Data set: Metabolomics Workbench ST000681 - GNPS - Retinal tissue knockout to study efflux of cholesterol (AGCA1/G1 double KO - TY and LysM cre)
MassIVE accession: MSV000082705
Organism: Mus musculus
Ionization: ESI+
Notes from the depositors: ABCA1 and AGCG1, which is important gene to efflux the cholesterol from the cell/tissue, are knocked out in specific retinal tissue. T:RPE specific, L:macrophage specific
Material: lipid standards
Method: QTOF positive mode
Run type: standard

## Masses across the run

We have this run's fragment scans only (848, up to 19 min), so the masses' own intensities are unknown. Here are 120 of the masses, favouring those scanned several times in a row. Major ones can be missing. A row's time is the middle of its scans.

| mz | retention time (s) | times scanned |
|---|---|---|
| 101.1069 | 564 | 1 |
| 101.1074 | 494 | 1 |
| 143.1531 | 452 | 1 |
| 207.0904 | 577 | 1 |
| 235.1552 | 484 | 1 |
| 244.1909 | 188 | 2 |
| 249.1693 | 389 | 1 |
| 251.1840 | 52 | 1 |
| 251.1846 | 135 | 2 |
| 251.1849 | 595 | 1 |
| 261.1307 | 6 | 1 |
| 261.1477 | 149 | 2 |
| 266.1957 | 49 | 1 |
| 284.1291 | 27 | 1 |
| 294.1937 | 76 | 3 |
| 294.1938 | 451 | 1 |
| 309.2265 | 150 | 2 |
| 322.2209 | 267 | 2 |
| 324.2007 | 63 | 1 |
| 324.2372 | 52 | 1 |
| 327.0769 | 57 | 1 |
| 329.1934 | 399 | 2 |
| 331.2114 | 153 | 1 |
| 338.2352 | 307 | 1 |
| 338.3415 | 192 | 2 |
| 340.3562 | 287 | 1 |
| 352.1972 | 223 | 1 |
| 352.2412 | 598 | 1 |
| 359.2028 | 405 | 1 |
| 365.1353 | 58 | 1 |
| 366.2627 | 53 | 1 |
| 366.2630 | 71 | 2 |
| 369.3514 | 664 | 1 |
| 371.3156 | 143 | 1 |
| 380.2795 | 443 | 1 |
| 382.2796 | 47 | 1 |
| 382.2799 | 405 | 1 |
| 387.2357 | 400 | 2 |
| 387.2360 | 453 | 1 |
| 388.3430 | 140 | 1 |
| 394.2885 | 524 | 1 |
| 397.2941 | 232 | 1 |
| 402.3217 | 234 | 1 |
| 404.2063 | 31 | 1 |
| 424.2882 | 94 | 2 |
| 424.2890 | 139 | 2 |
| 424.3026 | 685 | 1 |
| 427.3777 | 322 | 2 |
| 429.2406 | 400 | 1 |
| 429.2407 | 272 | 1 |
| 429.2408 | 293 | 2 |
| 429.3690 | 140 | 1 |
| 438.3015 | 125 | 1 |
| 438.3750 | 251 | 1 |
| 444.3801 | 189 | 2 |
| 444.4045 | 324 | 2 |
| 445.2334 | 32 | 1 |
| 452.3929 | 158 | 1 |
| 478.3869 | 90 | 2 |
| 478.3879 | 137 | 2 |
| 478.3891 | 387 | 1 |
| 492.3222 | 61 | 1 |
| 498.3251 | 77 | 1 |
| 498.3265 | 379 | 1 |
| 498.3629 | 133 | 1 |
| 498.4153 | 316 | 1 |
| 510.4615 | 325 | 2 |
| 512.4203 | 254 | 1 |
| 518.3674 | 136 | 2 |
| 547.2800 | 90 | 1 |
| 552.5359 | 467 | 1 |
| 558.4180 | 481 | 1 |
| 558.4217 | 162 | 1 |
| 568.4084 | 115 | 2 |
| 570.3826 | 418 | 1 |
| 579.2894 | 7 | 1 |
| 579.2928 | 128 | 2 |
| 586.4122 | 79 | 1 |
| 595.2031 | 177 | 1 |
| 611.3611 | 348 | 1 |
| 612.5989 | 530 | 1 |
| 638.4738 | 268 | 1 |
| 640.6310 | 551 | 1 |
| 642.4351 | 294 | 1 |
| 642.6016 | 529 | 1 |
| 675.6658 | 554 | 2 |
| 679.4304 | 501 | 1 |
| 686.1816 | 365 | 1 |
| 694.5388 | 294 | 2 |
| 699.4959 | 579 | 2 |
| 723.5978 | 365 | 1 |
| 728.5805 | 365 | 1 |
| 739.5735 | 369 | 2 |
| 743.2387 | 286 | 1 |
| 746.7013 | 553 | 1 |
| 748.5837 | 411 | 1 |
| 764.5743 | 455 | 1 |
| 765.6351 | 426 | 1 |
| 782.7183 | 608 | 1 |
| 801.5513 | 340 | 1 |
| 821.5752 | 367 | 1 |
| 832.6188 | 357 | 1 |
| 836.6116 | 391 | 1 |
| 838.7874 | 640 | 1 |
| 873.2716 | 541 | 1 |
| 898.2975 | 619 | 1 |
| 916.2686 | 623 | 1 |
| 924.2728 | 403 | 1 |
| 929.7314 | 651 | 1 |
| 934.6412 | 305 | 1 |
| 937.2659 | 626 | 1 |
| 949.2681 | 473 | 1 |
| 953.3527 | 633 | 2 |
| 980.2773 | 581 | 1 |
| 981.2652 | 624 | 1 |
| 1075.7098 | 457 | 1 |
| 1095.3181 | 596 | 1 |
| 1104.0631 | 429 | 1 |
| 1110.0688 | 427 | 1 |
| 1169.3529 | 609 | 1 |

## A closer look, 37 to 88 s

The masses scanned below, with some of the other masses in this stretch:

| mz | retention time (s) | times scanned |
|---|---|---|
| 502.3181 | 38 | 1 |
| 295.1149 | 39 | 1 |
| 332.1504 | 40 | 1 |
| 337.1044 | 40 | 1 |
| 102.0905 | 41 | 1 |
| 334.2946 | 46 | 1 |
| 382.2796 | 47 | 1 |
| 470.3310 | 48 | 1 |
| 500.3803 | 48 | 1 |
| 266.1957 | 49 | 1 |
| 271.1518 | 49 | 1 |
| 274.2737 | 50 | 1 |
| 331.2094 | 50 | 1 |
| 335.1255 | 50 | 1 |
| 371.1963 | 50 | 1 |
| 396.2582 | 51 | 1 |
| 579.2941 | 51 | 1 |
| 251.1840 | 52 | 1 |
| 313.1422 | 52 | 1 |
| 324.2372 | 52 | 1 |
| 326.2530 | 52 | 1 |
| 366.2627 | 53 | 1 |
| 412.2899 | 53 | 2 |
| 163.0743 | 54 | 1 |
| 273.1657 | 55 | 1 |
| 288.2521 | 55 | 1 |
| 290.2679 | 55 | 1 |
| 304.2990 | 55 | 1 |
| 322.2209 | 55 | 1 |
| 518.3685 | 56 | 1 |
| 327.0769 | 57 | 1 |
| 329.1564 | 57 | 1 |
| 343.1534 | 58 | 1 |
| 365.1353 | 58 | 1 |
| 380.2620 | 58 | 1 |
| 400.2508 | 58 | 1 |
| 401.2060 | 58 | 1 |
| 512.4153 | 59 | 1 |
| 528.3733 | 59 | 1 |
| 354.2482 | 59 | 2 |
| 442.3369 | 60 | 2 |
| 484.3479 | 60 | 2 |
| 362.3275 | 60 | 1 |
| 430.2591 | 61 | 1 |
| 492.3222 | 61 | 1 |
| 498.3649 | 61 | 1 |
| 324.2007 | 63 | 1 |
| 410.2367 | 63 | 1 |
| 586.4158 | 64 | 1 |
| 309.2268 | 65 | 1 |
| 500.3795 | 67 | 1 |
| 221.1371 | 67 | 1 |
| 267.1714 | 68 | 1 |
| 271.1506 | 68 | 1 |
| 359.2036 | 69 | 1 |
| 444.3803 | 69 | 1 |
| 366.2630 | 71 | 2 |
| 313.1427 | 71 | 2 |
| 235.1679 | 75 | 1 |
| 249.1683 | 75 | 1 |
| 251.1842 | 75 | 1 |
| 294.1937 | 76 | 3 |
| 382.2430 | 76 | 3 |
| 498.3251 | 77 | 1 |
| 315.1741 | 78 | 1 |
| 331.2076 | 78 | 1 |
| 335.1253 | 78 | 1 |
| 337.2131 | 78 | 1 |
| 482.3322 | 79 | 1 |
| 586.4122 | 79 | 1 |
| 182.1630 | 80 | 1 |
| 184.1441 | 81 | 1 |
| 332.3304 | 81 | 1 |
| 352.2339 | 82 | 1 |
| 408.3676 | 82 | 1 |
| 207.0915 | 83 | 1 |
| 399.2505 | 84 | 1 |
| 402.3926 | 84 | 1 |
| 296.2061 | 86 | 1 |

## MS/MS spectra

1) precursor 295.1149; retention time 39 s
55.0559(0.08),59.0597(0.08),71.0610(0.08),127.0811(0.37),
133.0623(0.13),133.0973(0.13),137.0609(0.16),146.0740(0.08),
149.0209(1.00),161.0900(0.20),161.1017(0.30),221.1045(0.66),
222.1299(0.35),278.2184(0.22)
Neutral losses: C6H10O5 to 133.0623. Small ions: 71.0610 C3H7N2+, 59.0597 C2H7N2+. Formula: undetermined. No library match.

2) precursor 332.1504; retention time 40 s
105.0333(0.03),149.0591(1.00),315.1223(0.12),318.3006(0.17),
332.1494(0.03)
[M+NH4]+ of C18H18O5, probably Diethylene glycol dibenzoate, O=C(OCCOCCOC(=O)c1ccccc1)c1ccccc1. Confidence 0.86.
Fragment ions:
332.1494 = C18H22NO5+ (precursor)
315.1223 = C18H19O5+
149.0591 = C9H9O2+
Structure candidates for C18H18O5 [M+NH4]+, most likely first:
Diethylene glycol dibenzoate, O=C(OCCOCCOC(=O)c1ccccc1)c1ccccc1 86%
not listed 14%

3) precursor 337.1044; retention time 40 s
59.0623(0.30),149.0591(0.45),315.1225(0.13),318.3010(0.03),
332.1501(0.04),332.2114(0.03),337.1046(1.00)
Elutes with scan 2, and together they fit one molecule, C18H18O5, as [M+NH4]+ there and [M+Na]+ here. [M+Na]+ of C18H18O5, probably Diethylene glycol dibenzoate, O=C(OCCOCCOC(=O)c1ccccc1)c1ccccc1. This ion alone may not settle the call. Confidence 0.81.
Fragment ions:
337.1046 = C18H18NaO5+ (precursor)
149.0591 = C9H9O2+

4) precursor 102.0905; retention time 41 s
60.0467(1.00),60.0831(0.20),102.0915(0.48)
Best ion formula, uncertain: C5H12NO+.

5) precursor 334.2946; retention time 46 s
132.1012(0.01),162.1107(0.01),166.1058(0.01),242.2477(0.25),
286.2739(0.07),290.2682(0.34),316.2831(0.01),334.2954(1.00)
Composition C18H40NO4+; not identified further. Confidence 0.90.
Fragment ions:
334.2954 = C18H40NO4+ (precursor)
290.2682 = C16H36NO3+
286.2739 = C17H36NO2+
242.2477 = C15H32NO+
132.1012 = C6H14NO2+
Structure candidates for C18H40NO4 [M]+, most likely first:
CCCCCCCCCCCC[N+](CCO)(CCO)CC(O)O (in silico) 10%
not listed 90%

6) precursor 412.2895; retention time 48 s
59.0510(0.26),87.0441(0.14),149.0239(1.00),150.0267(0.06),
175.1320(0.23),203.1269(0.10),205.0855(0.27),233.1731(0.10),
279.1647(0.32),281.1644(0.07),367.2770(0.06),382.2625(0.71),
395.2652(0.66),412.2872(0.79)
Small ions: 87.0441 C4H7O2+. Formula: undetermined. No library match.

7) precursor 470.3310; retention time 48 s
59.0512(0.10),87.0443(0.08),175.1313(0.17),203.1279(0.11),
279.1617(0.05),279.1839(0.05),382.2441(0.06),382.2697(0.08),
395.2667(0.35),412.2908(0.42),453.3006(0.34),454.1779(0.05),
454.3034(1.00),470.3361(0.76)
Small ions: 87.0443 C4H7O2+. Formula: undetermined. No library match.

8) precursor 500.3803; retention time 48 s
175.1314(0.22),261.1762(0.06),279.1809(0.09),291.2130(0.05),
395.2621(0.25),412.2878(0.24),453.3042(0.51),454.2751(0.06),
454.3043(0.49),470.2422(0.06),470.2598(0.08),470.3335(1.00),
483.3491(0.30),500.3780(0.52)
Best ion formula, uncertain: C24H54NO9+. This spectrum alone may not be enough to confirm it. Confidence 0.62.
Fragment ions:
500.3780 = C24H54NO9+ (precursor)
483.3491 = C24H51O9+
470.3335 = C22H48NO9+
412.2878 = C19H42NO8+
175.1314 = C9H19O3+

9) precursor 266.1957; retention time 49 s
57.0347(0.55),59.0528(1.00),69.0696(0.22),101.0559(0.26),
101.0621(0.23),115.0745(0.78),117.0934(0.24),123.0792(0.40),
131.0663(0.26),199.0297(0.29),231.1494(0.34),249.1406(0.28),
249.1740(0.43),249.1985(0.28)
Formula: undetermined. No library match.

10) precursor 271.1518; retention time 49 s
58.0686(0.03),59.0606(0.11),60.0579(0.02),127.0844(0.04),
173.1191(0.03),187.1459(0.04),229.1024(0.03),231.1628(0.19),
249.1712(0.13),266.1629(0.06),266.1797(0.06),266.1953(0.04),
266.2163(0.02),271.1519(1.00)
Small ions: 59.0606 C2H7N2+. Formula: undetermined. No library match.

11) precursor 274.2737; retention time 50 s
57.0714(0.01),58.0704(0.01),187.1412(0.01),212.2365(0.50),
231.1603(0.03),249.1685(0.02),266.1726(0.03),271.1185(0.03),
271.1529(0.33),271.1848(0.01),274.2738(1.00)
Best ion formula, uncertain: C16H36NO2+. Confidence 0.80.
Fragment ions:
274.2738 = C16H36NO2+ (precursor)
212.2365 = C14H30N+

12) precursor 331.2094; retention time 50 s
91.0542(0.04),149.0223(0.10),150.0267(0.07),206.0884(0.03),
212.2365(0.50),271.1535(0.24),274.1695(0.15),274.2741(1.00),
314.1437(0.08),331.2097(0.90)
Best ion formula, uncertain: C15H32NaO6+. This ion alone may not settle the call.

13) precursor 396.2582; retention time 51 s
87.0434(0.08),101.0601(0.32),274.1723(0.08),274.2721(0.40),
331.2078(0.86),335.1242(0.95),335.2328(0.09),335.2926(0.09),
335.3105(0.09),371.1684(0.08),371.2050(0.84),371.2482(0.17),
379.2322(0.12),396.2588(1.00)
Neutral losses: NH3 to 379.2322. Small ions: 101.0601 C5H9O2+, 87.0434 C4H7O2+. Formula: undetermined. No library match.

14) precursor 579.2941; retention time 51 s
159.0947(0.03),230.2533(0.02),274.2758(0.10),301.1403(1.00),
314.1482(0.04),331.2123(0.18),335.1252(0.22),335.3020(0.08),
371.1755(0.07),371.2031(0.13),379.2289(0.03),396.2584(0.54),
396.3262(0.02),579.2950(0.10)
Best ion formula, uncertain: C32H44NaO8+. Confidence 0.53.
Fragment ions:
579.2950 = C32H44NaO8+ (precursor)
371.2031 = C17H32NaO7+
331.2123 = C17H31O6+
301.1403 = C16H22NaO4+

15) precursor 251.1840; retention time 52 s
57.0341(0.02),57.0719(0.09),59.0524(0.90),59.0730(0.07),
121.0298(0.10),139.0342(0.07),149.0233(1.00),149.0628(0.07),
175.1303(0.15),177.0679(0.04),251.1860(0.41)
Best ion formula, uncertain: C12H27O5+. A better scan would help confirm this. Much of the strong signal is not assigned to this ion.

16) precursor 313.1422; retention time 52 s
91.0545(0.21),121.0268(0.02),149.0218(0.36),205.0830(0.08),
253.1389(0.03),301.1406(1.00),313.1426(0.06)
Composition C19H21O4+; not identified further. A better scan would help confirm this.

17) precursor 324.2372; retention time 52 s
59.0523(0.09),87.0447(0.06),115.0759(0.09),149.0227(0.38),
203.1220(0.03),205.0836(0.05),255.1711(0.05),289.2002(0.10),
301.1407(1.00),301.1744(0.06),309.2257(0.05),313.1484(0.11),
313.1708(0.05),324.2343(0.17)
Small ions: 115.0759 C6H11O2+, 87.0447 C4H7O2+. Formula: undetermined. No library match.

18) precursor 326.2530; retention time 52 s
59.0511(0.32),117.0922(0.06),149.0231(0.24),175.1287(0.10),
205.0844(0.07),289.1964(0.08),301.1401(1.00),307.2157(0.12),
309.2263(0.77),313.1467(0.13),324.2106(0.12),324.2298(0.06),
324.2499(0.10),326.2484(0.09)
Best ion formula, uncertain: C15H36NO6+. A better scan would help confirm this. Much of the strong signal is not assigned to this ion.

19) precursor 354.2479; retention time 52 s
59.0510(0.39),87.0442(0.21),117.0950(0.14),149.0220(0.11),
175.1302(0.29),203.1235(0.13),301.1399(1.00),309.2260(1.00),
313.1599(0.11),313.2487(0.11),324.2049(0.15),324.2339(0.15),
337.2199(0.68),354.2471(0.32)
Neutral losses: NH3 to 337.2199, CH3NO to 309.2260. Small ions: 87.0442 C4H7O2+. Formula: undetermined. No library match.

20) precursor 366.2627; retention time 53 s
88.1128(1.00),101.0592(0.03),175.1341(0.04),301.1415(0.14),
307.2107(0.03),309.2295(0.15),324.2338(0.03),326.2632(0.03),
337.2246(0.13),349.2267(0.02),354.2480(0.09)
Small ions: 88.1128 C5H14N+. Tentative formulas, best first: C21H36NO4+, score 0.41. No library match.

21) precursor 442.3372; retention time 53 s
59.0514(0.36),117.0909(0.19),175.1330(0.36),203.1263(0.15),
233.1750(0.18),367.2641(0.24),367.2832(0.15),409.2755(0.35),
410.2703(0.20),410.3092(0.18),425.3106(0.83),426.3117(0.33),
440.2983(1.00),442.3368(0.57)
Best ion formula, uncertain: C21H48NO8+. A better scan would help confirm this. Much of the strong signal is not assigned to this ion.

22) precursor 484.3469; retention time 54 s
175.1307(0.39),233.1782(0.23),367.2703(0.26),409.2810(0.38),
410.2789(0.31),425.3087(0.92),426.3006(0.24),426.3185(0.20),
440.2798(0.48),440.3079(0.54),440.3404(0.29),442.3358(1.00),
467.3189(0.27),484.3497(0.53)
Neutral losses: NH3 to 467.3189, C2H2O to 442.3358. Formula: undetermined. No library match.

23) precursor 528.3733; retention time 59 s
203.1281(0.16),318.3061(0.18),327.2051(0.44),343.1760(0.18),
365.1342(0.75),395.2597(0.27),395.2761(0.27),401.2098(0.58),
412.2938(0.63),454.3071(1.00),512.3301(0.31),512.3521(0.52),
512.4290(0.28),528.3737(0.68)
Best ion formula, uncertain: C25H54NO10+. This spectrum alone may not be enough to confirm it. Much of the strong signal is not assigned to this ion.

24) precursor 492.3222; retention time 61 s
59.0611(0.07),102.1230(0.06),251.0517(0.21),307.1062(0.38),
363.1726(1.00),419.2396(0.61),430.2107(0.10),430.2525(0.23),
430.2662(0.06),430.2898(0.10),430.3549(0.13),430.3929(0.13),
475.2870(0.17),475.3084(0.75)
Best ion formula, uncertain: C30H42N3O3+.

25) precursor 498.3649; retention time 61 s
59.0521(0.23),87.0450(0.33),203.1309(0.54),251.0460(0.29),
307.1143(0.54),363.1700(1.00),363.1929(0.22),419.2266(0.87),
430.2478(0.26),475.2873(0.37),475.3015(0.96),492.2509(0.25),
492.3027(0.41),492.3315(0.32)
Best ion formula, uncertain: C24H52NO9+. This spectrum alone may not be enough to confirm it.

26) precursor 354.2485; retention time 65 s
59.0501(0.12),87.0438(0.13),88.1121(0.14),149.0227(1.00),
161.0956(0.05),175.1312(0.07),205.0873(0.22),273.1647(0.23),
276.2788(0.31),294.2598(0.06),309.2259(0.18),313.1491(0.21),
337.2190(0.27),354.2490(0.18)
Neutral losses: CH3NO to 309.2259. Small ions: 88.1121 C5H14N+, 87.0438 C4H7O2+. Formula: undetermined. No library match.

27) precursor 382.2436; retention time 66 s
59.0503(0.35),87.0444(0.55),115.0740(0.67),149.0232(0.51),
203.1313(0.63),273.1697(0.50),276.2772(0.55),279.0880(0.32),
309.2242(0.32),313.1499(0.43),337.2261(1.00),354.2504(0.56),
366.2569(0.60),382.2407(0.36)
Small ions: 87.0444 C4H7O2+. Formula: undetermined. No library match.

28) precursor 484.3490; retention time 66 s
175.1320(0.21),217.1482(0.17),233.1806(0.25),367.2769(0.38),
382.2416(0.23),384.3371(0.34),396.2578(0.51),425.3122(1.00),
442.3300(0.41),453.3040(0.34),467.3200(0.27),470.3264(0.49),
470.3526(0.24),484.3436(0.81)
Neutral losses: NH3 to 467.3200, CH5N to 453.3040. Formula: undetermined. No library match.

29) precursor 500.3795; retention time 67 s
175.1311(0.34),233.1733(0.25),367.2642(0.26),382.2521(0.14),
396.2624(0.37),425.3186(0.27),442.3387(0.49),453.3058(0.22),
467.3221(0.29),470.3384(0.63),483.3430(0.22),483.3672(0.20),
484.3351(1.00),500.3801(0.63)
Best ion formula, uncertain: C24H54NO9+. This spectrum alone may not be enough to confirm it. Much of the strong signal is not assigned to this ion.

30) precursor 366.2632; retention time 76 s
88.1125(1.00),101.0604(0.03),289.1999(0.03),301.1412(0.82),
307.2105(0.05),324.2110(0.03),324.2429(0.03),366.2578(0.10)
Composition C21H36NO4+; not identified further. Possibly formed in the source. Confidence 0.92.
Fragment ions:
88.1125 = C5H14N+

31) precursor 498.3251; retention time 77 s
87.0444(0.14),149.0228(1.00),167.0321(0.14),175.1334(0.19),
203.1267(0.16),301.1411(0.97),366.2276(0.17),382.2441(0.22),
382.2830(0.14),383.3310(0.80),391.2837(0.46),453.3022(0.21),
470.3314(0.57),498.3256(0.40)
Neutral losses: CH3NO to 453.3022. Small ions: 87.0444 C4H7O2+. Formula: undetermined. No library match.

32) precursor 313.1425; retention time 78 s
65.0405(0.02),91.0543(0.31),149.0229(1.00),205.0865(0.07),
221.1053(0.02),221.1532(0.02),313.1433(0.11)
Likely Benzyl butyl phthalate, CCCCOC(=O)c1ccccc1C(=O)OCc1ccccc1 or a close isomer (C19H20O4, [M+H]+). Confidence 0.81. Class: Benzene and substituted derivatives.
Fragment ions:
313.1433 = C19H21O4+ (precursor)
205.0865 = C12H13O3+
149.0229 = C8H5O3+
91.0543 = C7H7+
Structure candidates for C19H20O4 [M+H]+, most likely first:
Benzyl butyl phthalate, CCCCOC(=O)c1ccccc1C(=O)OCc1ccccc1 45%
not listed 55%

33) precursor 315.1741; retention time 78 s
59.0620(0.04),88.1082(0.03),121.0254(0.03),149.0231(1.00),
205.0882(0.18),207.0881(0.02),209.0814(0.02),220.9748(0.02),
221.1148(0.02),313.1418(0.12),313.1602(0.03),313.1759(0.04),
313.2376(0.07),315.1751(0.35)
Tentative formulas, best first: C15H27N2O3S+, score 0.13. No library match.

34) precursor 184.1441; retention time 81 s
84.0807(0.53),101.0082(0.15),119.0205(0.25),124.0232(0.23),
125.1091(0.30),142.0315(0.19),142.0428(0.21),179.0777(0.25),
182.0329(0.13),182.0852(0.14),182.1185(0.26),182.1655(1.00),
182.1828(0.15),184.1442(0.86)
Best ion formula, uncertain: C9H18N3O+. This spectrum alone may not be enough to confirm it. Much of the strong signal is not assigned to this ion.

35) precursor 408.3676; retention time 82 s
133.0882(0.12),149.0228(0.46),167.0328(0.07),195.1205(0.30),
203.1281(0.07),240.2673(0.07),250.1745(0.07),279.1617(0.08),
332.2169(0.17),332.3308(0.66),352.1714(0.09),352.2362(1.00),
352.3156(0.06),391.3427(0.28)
Best ion formula, uncertain: C22H50NO5+. This spectrum alone may not be enough to confirm it.

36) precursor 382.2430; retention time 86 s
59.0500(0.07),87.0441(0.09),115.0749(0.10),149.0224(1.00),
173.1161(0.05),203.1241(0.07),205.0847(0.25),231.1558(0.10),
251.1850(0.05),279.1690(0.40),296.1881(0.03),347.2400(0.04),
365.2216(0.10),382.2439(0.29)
Small ions: 87.0441 C4H7O2+, 59.0500 C3H7O+. Formula: undetermined. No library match.

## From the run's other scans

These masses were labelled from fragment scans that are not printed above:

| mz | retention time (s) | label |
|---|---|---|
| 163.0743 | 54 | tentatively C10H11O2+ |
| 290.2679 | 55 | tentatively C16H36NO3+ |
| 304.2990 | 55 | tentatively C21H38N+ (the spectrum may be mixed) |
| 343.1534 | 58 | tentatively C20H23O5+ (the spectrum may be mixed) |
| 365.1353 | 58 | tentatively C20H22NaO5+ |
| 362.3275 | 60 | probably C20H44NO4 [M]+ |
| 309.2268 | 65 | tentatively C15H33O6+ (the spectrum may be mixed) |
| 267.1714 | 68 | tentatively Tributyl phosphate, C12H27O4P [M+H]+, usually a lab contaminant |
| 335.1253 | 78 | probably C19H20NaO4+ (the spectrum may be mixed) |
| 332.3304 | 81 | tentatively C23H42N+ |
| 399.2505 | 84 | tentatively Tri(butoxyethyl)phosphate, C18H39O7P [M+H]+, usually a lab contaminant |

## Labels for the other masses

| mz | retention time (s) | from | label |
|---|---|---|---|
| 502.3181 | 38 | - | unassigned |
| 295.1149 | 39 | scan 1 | unassigned |
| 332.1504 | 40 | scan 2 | likely Diethylene glycol dibenzoate, C18H18O5 [M+NH4]+, usually a lab contaminant |
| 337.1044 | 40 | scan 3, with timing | probably [M+Na]+ of the molecule that gives 332.1504 (likely Diethylene glycol dibenzoate), usually a lab contaminant |
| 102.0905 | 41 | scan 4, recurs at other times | tentatively C5H12NO+ (perhaps background, or a peak's tail) |
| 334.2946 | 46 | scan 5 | C18H40NO4+ |
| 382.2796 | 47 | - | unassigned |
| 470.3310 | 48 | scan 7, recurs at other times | unassigned (perhaps background, or a peak's tail) |
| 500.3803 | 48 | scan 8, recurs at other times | tentatively C24H54NO9+ (perhaps background, or a peak's tail) |
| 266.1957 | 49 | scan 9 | unassigned |
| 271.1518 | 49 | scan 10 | unassigned |
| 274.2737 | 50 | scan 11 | tentatively C16H36NO2+ |
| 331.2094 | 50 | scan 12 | tentatively C15H32NaO6+ |
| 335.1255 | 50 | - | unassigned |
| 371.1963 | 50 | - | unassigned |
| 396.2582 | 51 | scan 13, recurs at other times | unassigned (perhaps background, or a peak's tail) |
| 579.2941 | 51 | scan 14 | tentatively C32H44NaO8+ |
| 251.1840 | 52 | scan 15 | tentatively C12H27O5+ (the spectrum may be mixed) |
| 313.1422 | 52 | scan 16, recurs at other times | probably C19H21O4+ (perhaps background, or a peak's tail) |
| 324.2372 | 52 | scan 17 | unassigned |
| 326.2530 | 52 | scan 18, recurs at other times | tentatively C15H36NO6+ (the spectrum may be mixed) (perhaps background, or a peak's tail) |
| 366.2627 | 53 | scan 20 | unassigned |
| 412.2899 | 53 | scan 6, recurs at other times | unassigned (perhaps background, or a peak's tail) |
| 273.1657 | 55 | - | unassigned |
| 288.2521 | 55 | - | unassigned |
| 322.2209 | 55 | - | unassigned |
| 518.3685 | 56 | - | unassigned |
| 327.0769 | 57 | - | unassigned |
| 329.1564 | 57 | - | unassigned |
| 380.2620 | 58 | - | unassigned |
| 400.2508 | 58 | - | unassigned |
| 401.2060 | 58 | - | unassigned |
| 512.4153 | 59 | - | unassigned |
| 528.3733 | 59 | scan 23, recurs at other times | tentatively C25H54NO10+ (the spectrum may be mixed) (perhaps background, or a peak's tail) |
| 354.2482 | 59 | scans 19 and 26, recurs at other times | unassigned (perhaps background, or a peak's tail) |
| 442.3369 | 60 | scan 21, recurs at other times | tentatively C21H48NO8+ (the spectrum may be mixed) (perhaps background, or a peak's tail) |
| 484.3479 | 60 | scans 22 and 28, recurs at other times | unassigned (perhaps background, or a peak's tail) |
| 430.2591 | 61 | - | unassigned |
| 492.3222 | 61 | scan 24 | tentatively C30H42N3O3+ |
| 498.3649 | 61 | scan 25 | tentatively C24H52NO9+ |
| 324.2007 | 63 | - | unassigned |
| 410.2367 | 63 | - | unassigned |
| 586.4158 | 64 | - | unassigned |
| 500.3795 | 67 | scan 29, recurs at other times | tentatively C24H54NO9+ (the spectrum may be mixed) (perhaps background, or a peak's tail) |
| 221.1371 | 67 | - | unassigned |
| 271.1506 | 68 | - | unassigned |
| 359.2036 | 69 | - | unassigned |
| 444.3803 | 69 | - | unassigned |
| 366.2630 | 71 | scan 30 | probably C21H36NO4+ |
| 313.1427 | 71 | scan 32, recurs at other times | likely Benzyl butyl phthalate or an isomer, C19H20O4 [M+H]+, usually a lab contaminant (perhaps background, or a peak's tail) |
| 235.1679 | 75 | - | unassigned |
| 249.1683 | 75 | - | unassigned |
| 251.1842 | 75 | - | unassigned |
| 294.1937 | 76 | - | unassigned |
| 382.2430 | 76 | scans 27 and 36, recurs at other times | unassigned (perhaps background, or a peak's tail) |
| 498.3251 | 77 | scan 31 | unassigned |
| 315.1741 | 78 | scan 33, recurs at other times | unassigned (perhaps background, or a peak's tail) |
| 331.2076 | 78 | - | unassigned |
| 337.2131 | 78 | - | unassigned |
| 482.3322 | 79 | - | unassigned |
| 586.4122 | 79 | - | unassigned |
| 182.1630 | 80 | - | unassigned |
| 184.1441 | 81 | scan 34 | tentatively C9H18N3O+ (the spectrum may be mixed) |
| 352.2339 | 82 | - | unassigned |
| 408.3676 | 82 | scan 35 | tentatively C22H50NO5+ |
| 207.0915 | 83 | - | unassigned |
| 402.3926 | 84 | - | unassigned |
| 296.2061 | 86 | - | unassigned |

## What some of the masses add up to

- At 40 s, 2 masses probably come from one molecule, likely Diethylene glycol dibenzoate (C18H18O5), usually a lab contaminant: 332.1504 [M+NH4]+ and 337.1044 [M+Na]+.